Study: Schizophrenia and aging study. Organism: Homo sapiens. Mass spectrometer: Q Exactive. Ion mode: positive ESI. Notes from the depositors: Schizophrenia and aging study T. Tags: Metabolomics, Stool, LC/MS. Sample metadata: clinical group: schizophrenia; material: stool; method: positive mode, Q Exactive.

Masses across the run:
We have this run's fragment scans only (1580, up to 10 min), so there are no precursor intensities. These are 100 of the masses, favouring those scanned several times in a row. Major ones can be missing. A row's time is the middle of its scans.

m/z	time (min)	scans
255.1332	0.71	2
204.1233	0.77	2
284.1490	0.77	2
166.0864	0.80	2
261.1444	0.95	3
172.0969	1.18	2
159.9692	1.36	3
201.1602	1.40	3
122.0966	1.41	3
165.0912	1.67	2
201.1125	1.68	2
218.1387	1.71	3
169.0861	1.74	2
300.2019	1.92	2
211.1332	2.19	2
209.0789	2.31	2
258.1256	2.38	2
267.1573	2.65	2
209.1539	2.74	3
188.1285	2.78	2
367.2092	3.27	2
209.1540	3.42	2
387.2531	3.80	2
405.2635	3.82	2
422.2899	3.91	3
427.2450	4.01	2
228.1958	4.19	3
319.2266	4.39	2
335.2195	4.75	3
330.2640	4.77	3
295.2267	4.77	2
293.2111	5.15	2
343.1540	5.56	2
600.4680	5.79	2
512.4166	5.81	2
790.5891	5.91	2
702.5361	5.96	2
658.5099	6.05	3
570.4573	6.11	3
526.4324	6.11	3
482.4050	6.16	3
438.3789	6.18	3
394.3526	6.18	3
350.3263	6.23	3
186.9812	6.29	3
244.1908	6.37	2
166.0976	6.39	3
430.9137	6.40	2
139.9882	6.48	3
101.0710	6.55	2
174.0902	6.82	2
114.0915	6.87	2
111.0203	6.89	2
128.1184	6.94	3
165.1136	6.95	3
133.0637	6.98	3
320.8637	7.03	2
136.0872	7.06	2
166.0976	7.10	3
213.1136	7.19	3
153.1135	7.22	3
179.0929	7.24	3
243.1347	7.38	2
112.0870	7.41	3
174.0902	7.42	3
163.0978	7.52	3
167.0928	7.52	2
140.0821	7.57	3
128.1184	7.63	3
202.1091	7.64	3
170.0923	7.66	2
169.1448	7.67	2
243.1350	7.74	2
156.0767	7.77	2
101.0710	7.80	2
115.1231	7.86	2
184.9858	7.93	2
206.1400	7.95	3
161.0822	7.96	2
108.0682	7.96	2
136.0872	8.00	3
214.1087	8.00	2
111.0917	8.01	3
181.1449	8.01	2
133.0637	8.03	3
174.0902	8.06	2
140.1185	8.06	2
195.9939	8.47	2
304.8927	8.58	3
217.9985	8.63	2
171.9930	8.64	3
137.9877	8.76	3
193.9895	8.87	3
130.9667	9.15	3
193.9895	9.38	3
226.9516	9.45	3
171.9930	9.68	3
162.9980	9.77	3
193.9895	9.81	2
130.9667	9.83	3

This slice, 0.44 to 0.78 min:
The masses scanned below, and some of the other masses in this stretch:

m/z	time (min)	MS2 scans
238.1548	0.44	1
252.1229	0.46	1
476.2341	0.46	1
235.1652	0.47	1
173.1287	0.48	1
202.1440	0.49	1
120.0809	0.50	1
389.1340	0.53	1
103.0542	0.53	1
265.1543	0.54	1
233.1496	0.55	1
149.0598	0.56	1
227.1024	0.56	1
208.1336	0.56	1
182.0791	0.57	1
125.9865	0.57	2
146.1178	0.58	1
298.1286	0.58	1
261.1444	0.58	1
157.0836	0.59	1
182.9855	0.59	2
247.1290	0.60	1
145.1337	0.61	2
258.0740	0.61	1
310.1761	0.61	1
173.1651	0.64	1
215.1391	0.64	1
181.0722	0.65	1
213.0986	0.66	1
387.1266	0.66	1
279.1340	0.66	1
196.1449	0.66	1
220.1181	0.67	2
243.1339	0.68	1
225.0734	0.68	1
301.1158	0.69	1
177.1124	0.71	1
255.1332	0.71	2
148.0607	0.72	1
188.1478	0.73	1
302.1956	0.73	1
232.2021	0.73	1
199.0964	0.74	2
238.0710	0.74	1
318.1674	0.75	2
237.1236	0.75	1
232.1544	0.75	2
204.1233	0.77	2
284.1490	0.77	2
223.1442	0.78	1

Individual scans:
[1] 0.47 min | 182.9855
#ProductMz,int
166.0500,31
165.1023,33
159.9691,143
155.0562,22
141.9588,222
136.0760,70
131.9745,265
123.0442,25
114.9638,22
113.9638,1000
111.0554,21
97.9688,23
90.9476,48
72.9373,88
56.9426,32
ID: Reads as inorganic or metal-containing ion. Estimated probability 0.80.

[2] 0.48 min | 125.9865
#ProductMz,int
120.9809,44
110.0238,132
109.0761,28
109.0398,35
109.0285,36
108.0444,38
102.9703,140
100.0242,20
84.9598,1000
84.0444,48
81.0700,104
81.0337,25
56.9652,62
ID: Reads as calcium adduct ion (CaC3H4NO2+). Estimated probability 0.65.

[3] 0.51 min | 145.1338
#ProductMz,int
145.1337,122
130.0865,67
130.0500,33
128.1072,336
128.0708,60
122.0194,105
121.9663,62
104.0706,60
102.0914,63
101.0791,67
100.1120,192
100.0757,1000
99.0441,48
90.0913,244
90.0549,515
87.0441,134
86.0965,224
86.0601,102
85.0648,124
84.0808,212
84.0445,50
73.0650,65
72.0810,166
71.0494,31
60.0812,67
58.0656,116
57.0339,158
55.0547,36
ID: C7H17N2O+; most likely C7H16N2O as [M+H]+. No structure assigned. Estimated probability 0.79.
Annotated peaks: m/z 57.0339 C3H5O+ (loss of C4H12N2) | m/z 58.0656 C3H8N+ (loss of C4H9NO) | m/z 60.0812 C3H10N+ (loss of C4H7NO) | m/z 72.0810 C4H10N+ (loss of C3H7NO) | m/z 73.0650 C4H9O+ (loss of C3H8N2) | m/z 84.0808 C5H10N+ (loss of C2H7NO) | m/z 85.0648 C5H9O+ (loss of C2H8N2) | m/z 86.0601 C4H8NO+ (loss of C3H9N) | m/z 86.0965 C5H12N+ (loss of C2H5NO) | m/z 90.0913 C4H12NO+ (loss of C3H5N) | m/z 100.0757 C5H10NO+ (loss of C2H7N) | m/z 100.1120 C6H14N+ (loss of CH3NO) | m/z 102.0914 C5H12NO+ (loss of C2H5N) | m/z 128.1072 C7H14NO+ (loss of NH3) | m/z 145.1337 C7H17N2O+ precursor

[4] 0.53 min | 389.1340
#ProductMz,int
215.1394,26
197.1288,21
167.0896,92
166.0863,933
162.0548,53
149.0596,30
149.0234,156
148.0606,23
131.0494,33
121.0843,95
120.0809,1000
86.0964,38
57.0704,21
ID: Candidate ion formulas, none certain: C19H21N2O7+ 0.62. The first would be C19H20N2O7 as [M+H]+. Assuming C19H21N2O7+: fragment formulas: 166.0863 C9H12NO2+, 162.0548 C9H8NO2+, 149.0234 C8H5O3+, 120.0809 C8H10N+. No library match.

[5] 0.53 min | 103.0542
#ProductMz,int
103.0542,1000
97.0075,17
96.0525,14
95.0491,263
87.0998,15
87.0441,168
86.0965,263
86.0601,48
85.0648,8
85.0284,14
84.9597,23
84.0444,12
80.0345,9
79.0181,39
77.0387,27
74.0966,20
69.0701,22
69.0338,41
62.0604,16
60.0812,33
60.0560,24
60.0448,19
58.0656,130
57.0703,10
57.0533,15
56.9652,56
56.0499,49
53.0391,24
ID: Low-mass fragments fit 77.0387 C6H5+, 53.0391 C4H5+. No formula scored well. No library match.

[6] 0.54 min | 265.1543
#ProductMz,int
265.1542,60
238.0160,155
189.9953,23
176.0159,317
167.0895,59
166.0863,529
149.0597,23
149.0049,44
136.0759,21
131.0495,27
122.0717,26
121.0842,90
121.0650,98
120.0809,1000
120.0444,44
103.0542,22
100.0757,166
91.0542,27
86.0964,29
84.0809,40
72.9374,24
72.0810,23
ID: Tentatively 2-(5-aminopentanoylamino)-3-phenylpropanoic acid, NCCCCC(=O)NC(Cc1ccccc1)C(=O)O or a related isomer (C14H20N2O3, [M+H]+). Estimated probability 0.51. Likely class: Carboxylic acids and derivatives.
Candidates for C14H20N2O3 [M+H]+, with the chance of each: 2-(5-aminopentanoylamino)-3-phenylpropanoic acid, NCCCCC(=O)NC(Cc1ccccc1)C(=O)O (0.24) | 2-(4-aminopentanoylamino)-3-phenylpropanoic acid, CC(N)CCC(=O)NC(Cc1ccccc1)C(=O)O (0.11) | 2-[(4-amino-2-methylbutanoyl)amino]-3-phenylpropanoic acid, CC(CCN)C(=O)NC(Cc1ccccc1)C(=O)O (0.04) | something else (0.61)
Annotated peaks: m/z 100.0757 C5H10NO+ | m/z 120.0444 C7H6NO+ | m/z 120.0809 C8H10N+ | m/z 121.0650 C8H9O+ | m/z 166.0863 C9H12NO2+ (loss of C5H9NO) | m/z 265.1542 C14H21N2O3+ precursor

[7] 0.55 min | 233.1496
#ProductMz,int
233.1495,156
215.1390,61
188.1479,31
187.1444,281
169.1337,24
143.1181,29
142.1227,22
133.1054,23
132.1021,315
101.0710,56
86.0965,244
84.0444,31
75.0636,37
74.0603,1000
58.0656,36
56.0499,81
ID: C10H21N2O4+; most likely C10H20N2O4 as [M+H]+. No structure assigned. Estimated probability 0.99. Likely class: Carboxylic acids and derivatives.
Annotated peaks: m/z 56.0499 C3H6N+ | m/z 74.0603 C3H8NO+ | m/z 86.0965 C5H12N+ | m/z 101.0710 C4H9N2O+ | m/z 132.1021 C6H14NO2+ | m/z 187.1444 C9H19N2O2+ (loss of CH2O2) | m/z 215.1390 C10H19N2O3+ (loss of H2O) | m/z 233.1495 C10H21N2O4+ precursor

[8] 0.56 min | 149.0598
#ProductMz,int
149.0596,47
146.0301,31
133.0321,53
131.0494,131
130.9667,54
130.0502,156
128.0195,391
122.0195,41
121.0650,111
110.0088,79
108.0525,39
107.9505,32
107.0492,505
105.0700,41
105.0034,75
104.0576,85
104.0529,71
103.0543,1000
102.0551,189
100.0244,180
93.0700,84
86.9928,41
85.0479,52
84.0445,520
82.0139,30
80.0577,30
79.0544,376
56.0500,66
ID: C9H9O2+; most likely C9H8O2 as [M+H]+. No structure assigned. Estimated probability 0.98.
Annotated peaks: m/z 79.0544 C6H7+ (loss of C3H2O2) | m/z 93.0700 C7H9+ (loss of C2O2) | m/z 103.0543 C8H7+ (loss of CH2O2) | m/z 105.0700 C8H9+ (loss of CO2) | m/z 107.0492 C7H7O+ (loss of C2H2O) | m/z 121.0650 C8H9O+ (loss of CO) | m/z 131.0494 C9H7O+ (loss of H2O) | m/z 149.0596 C9H9O2+ precursor

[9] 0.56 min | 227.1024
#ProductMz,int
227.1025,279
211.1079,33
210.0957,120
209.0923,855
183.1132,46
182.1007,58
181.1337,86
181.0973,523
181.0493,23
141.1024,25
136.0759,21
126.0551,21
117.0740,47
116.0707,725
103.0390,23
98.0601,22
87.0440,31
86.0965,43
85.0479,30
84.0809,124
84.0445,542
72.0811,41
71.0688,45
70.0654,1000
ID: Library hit: PyroGlu-Pro; C10H14N2O4; [M+H]+; O=C1CCC(C(=O)N2CCCC2C(=O)O)N1. Compound class: Organic acids and derivatives > Carboxylic acids and derivatives.
Annotated peaks: m/z 70.0654 C4H8N+ pyrrolinium (proline/pyrrolidine immonium) | m/z 72.0811 C4H10N+ | m/z 84.0445 C4H6NO+ | m/z 84.0809 C5H10N+ | m/z 86.0965 C5H12N+ | m/z 98.0601 C5H8NO+ | m/z 116.0707 C5H10NO2+ | m/z 141.1024 C7H13N2O+ (loss of C3H2O3) | m/z 181.0973 C9H13N2O2+ (loss of CH2O2) | m/z 209.0923 C10H13N2O3+ (loss of H2O) | m/z 227.1025 C10H15N2O4+ precursor

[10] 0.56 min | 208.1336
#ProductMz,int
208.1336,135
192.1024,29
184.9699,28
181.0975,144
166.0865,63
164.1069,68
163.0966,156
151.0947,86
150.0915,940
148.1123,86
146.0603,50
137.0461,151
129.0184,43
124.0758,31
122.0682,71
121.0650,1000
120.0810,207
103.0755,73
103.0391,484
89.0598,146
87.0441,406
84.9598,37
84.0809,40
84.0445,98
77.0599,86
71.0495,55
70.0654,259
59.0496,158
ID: Tentative composition C12H18NO2+. Estimated probability 0.53.
Annotated peaks: m/z 59.0496 C3H7O+ | m/z 70.0654 C4H8N+ | m/z 71.0495 C4H7O+ | m/z 77.0599 C3H9O2+ | m/z 84.0445 C4H6NO+ | m/z 84.0809 C5H10N+ | m/z 87.0441 C4H7O2+ | m/z 103.0755 C5H11O2+ | m/z 120.0810 C8H10N+ (loss of C4H8O2) | m/z 121.0650 C8H9O+ (loss of C4H9NO) | m/z 146.0603 C9H8NO+ | m/z 148.1123 C10H14N+ (loss of C2H4O2) | m/z 150.0915 C9H12NO+ (loss of C3H6O) | m/z 164.1069 C10H14NO+ (loss of C2H4O) | m/z 166.0865 C9H12NO2+ (loss of C3H6) | m/z 208.1336 C12H18NO2+ precursor

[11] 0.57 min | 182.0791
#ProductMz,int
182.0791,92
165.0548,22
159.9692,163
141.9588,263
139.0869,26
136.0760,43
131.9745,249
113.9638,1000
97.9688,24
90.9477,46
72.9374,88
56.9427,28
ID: The ion is C7H13NNaO3+. Another ion of the same compound would help confirm this. Much of the strong signal is not assigned to this ion.

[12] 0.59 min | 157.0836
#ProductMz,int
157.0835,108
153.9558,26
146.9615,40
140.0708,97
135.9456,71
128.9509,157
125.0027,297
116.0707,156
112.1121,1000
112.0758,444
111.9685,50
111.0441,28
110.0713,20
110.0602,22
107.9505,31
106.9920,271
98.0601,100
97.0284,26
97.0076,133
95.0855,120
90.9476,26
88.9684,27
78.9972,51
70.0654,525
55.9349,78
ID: Low-mass fragments fit 116.0707 C5H10NO2+, 112.0758 C6H10NO+, 98.0601 C5H8NO+. No formula scored well. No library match.

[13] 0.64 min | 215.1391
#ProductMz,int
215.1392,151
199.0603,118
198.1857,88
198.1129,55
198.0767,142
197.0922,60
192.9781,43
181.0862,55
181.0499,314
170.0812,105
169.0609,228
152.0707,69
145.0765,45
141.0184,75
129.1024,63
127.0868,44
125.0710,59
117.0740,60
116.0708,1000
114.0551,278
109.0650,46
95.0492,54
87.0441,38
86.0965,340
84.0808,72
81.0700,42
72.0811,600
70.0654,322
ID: The ion is C10H19N2O3+. Estimated probability 1.00. Likely class: Carboxylic acids and derivatives.
Annotated peaks: m/z 70.0654 C4H8N+ | m/z 72.0811 C4H10N+ | m/z 81.0700 C6H9+ | m/z 84.0808 C5H10N+ | m/z 86.0965 C5H12N+ | m/z 95.0492 C6H7O+ | m/z 109.0650 C7H9O+ | m/z 114.0551 C5H8NO2+ | m/z 116.0708 C5H10NO2+ (loss of C5H9NO) | m/z 125.0710 C6H9N2O+ (loss of C4H10O2) | m/z 127.0868 C6H11N2O+ (loss of C4H8O2) | m/z 129.1024 C6H13N2O+ (loss of C4H6O2) | m/z 145.0765 C9H9N2+ | m/z 152.0707 C8H10NO2+ | m/z 170.0812 C8H12NO3+ (loss of C2H7N) | m/z 198.1129 C10H16NO3+ (loss of NH3) | m/z 215.1392 C10H19N2O3+ precursor

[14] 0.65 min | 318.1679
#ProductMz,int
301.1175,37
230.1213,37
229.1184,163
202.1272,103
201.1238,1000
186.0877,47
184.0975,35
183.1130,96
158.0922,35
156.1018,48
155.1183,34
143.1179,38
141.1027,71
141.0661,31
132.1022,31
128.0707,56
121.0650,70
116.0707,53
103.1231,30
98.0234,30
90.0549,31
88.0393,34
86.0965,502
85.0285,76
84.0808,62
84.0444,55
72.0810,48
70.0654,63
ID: C13H24N3O6+; most likely C13H23N3O6 as [M+H]+. No structure assigned. Estimated probability 0.96. Likely class: Polypeptides.
Candidates for C13H23N3O6 [M+H]+, with the chance of each: Asp-Leu-Ala, CC(C)CC(NC(=O)C(N)CC(=O)O)C(=O)NC(C)C(=O)O (0.12) | Asp-Ile-Ala, CCC(C)C(NC(=O)C(N)CC(=O)O)C(=O)NC(C)C(=O)O (0.07) | something else (0.81)
Annotated peaks: m/z 70.0654 C4H8N+ | m/z 72.0810 C4H10N+ | m/z 84.0444 C4H6NO+ | m/z 84.0808 C5H10N+ | m/z 85.0285 C4H5O2+ | m/z 86.0965 C5H12N+ | m/z 116.0707 C5H10NO2+ | m/z 121.0650 C8H9O+ | m/z 128.0707 C6H10NO2+ | m/z 141.1027 C7H13N2O+ | m/z 156.1018 C8H14NO2+ | m/z 183.1130 C9H15N2O2+ | m/z 186.0877 C7H12N3O3+ | m/z 201.1238 C9H17N2O3+ | m/z 229.1184 C10H17N2O4+ (loss of C3H7NO2)

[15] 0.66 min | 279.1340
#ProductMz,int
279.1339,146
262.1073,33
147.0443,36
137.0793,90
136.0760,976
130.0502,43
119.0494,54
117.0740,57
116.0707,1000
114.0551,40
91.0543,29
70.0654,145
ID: C14H18N2O4, seen as [M+H]+. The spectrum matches tyrosyl-proline, NC(Cc1ccc(O)cc1)C(=O)N1CCCC1C(=O)O (MSI level 2). (Organic acids and derivatives / Carboxylic acids and derivatives).
Annotated peaks: m/z 70.0654 C4H8N+ pyrrolinium (proline/pyrrolidine immonium) | m/z 91.0543 C7H7+ benzyl/tropylium | m/z 114.0551 C5H8NO2+ | m/z 116.0707 C5H10NO2+ | m/z 119.0494 C8H7O+ | m/z 136.0760 C8H10NO+ tyrosine immonium | m/z 147.0443 C9H7O2+ | m/z 262.1073 C14H16NO4+ (loss of NH3) | m/z 279.1339 C14H19N2O4+ precursor

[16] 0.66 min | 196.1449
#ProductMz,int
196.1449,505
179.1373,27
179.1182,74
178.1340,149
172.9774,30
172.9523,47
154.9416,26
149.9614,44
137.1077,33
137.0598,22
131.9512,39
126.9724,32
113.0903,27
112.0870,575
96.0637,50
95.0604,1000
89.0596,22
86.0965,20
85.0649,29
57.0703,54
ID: C10H18N3O+; most likely C10H17N3O as [M+H]+. No structure assigned. Estimated probability 0.97. Likely class: Fatty Acyls.
Annotated peaks: m/z 57.0703 C4H9+ | m/z 95.0604 C5H7N2+ | m/z 112.0870 C5H10N3+ (loss of C5H8O) | m/z 178.1340 C10H16N3+ (loss of H2O) | m/z 179.1182 C10H15N2O+ (loss of NH3) | m/z 196.1449 C10H18N3O+ precursor

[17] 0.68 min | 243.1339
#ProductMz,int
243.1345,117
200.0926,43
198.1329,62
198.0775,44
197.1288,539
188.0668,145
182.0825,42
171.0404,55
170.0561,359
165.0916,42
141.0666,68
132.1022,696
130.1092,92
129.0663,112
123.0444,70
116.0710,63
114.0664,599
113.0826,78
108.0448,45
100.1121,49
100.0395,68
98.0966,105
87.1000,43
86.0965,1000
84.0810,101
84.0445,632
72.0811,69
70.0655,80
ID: The ion is C11H19N2O4+. Estimated probability 1.00. Likely class: Carboxylic acids and derivatives.
Annotated peaks: m/z 70.0655 C4H8N+ | m/z 72.0811 C4H10N+ | m/z 84.0445 C4H6NO+ | m/z 84.0810 C5H10N+ | m/z 86.0965 C5H12N+ | m/z 98.0966 C6H12N+ | m/z 100.0395 C4H6NO2+ | m/z 100.1121 C6H14N+ | m/z 108.0448 C6H6NO+ | m/z 123.0444 C7H7O2+ | m/z 129.0663 C5H9N2O2+ | m/z 132.1022 C6H14NO2+ | m/z 141.0666 C6H9N2O2+ | m/z 165.0916 C10H13O2+ (loss of CH6N2O2) | m/z 171.0404 C6H7N2O4+ (loss of C5H12) | m/z 197.1288 C10H17N2O2+ (loss of CH2O2) | m/z 200.0926 C9H14NO4+ (loss of C2H5N) | m/z 243.1345 C11H19N2O4+ precursor

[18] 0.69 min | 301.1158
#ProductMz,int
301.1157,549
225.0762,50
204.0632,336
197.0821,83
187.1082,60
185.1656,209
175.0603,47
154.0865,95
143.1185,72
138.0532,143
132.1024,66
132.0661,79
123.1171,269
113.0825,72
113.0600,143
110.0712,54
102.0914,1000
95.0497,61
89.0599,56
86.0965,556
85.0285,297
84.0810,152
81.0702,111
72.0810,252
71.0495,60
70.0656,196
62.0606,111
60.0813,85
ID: Appears at about the same time as scan 15, and together they fit one molecule, C14H18N2O4, as [M+H]+ there and [M+Na]+ here. Likely tyrosyl-proline, NC(Cc1ccc(O)cc1)C(=O)N1CCCC1C(=O)O or a close isomer (C14H18N2O4, [M+Na]+). Estimated probability 0.73. Likely class: Carboxylic acids and derivatives. Another ion of the same compound would help confirm this.
Annotated peaks: m/z 60.0813 C3H10N+ | m/z 62.0606 C2H8NO+ | m/z 70.0656 C4H8N+ | m/z 71.0495 C4H7O+ | m/z 72.0810 C4H10N+ | m/z 81.0702 C6H9+ | m/z 84.0810 C5H10N+ | m/z 85.0285 C4H5O2+ | m/z 86.0965 C5H12N+ | m/z 95.0497 C6H7O+ | m/z 102.0914 C5H12NO+ | m/z 113.0600 C6H9O2+ | m/z 123.1171 C9H15+ | m/z 132.0661 C5H10NO3+ | m/z 132.1024 C6H14NO2+ | m/z 138.0532 C5H9NNaO2+ | m/z 143.1185 C7H15N2O+ | m/z 154.0865 C8H12NO2+ | m/z 187.1082 C8H15N2O3+ | m/z 204.0632 C9H11NNaO3+ (loss of C5H7NO) | m/z 301.1157 C14H18N2NaO4+ precursor

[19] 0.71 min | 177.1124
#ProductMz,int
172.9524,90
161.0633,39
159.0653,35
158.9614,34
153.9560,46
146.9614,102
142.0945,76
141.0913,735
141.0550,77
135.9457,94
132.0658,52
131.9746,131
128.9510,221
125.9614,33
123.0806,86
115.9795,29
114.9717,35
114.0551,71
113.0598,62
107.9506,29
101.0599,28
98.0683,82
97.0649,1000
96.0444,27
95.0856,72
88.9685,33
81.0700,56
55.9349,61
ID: C8H17O4+; most likely C8H16O4 as [M+H]+. No structure assigned. Estimated probability 0.92.
Candidates for C8H16O4 [M+H]+, with the chance of each: CC(O)C1(O)CCC(O)OC1C (in silico) (0.18) | 2,3-Dihydropyrenophorolic acid, CC(O)CCC(O)CCC(=O)O (0.04) | something else (0.78)
Annotated peaks: m/z 81.0700 C6H9+ | m/z 95.0856 C7H11+ | m/z 97.0649 C6H9O+ | m/z 113.0598 C6H9O2+ | m/z 123.0806 C8H11O+ (loss of 3 H2O) | m/z 141.0913 C8H13O2+ (loss of 2 H2O)

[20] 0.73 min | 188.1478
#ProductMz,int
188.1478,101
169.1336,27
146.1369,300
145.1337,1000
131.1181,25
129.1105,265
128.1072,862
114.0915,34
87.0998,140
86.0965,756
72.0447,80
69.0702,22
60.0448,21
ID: Best structure, with high confidence: N-(5-acetamidopentyl)acetamide, CC(=O)NCCCCCNC(C)=O (C9H18N2O2, [M+H]+). Estimated probability 0.92. Likely class: Carboxylic acids and derivatives. The selected precursor is its M+1 isotope peak.

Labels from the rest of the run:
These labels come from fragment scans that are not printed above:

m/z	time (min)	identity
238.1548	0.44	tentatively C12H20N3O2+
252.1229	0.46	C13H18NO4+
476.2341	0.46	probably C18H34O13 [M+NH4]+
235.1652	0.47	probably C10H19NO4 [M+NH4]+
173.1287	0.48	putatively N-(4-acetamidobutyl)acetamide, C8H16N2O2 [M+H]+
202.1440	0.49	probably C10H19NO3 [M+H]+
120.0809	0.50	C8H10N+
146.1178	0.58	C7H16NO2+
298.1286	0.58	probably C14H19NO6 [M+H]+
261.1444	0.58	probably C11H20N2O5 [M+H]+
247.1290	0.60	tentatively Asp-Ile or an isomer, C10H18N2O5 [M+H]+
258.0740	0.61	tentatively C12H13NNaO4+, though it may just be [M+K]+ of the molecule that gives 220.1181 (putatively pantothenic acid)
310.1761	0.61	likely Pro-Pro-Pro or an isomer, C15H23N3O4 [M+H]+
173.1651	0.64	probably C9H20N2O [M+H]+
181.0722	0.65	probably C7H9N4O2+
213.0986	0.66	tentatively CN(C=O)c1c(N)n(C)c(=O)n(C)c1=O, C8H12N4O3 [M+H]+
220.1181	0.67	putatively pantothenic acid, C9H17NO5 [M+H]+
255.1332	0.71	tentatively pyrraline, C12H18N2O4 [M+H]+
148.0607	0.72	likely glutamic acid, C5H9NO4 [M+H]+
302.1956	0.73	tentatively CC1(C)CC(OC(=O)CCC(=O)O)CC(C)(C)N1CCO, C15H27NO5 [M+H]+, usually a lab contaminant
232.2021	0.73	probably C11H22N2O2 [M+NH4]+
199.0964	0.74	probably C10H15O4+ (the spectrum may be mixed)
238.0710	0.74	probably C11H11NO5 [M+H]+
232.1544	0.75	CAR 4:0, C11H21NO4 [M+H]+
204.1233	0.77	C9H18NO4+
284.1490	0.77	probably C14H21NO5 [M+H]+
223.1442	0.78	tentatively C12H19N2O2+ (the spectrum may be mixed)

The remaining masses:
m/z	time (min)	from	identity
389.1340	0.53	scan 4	unknown
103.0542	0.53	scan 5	unknown
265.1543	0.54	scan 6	tentatively 2-(5-aminopentanoylamino)-3-phenylpropanoic acid or an isomer, C14H20N2O3 [M+H]+
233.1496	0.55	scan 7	probably C10H20N2O4 [M+H]+
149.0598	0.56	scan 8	probably C9H8O2 [M+H]+
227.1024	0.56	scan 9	putatively PyroGlu-Pro, C10H14N2O4 [M+H]+
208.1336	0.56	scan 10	tentatively C12H18NO2+
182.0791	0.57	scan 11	probably C7H13NNaO3+ (the spectrum may be mixed)
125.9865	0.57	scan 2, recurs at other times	probably a calcium adduct ion (perhaps background, or a peak's tail)
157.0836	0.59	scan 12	unknown
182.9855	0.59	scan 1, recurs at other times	probably an inorganic or metal-containing ion (perhaps background, or a peak's tail)
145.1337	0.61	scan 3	probably C7H16N2O [M+H]+
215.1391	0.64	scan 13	C10H19N2O3+
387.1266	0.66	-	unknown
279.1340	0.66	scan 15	putatively tyrosyl-proline, C14H18N2O4 [M+H]+
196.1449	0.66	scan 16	probably C10H17N3O [M+H]+
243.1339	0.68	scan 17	C11H19N2O4+
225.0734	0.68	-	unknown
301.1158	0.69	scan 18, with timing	probably [M+Na]+ of the molecule that gives 279.1340 (putatively tyrosyl-proline)
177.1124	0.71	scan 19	probably C8H16O4 [M+H]+
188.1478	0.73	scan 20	perhaps an isotope peak of C9H19N2O2+
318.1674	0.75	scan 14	probably C13H23N3O6 [M+H]+
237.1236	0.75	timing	probably [M+H-H2O]+ of the molecule that gives 255.1332 (tentatively pyrraline)

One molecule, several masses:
- At 0.66 min, 2 masses probably come from one molecule, putatively tyrosyl-proline (C14H18N2O4): 279.1340 [M+H]+ and 301.1158 [M+Na]+.
- At 0.71 min, 2 masses probably come from one molecule, tentatively pyrraline (C12H18N2O4): 255.1332 [M+H]+ and 237.1236 [M+H-H2O]+.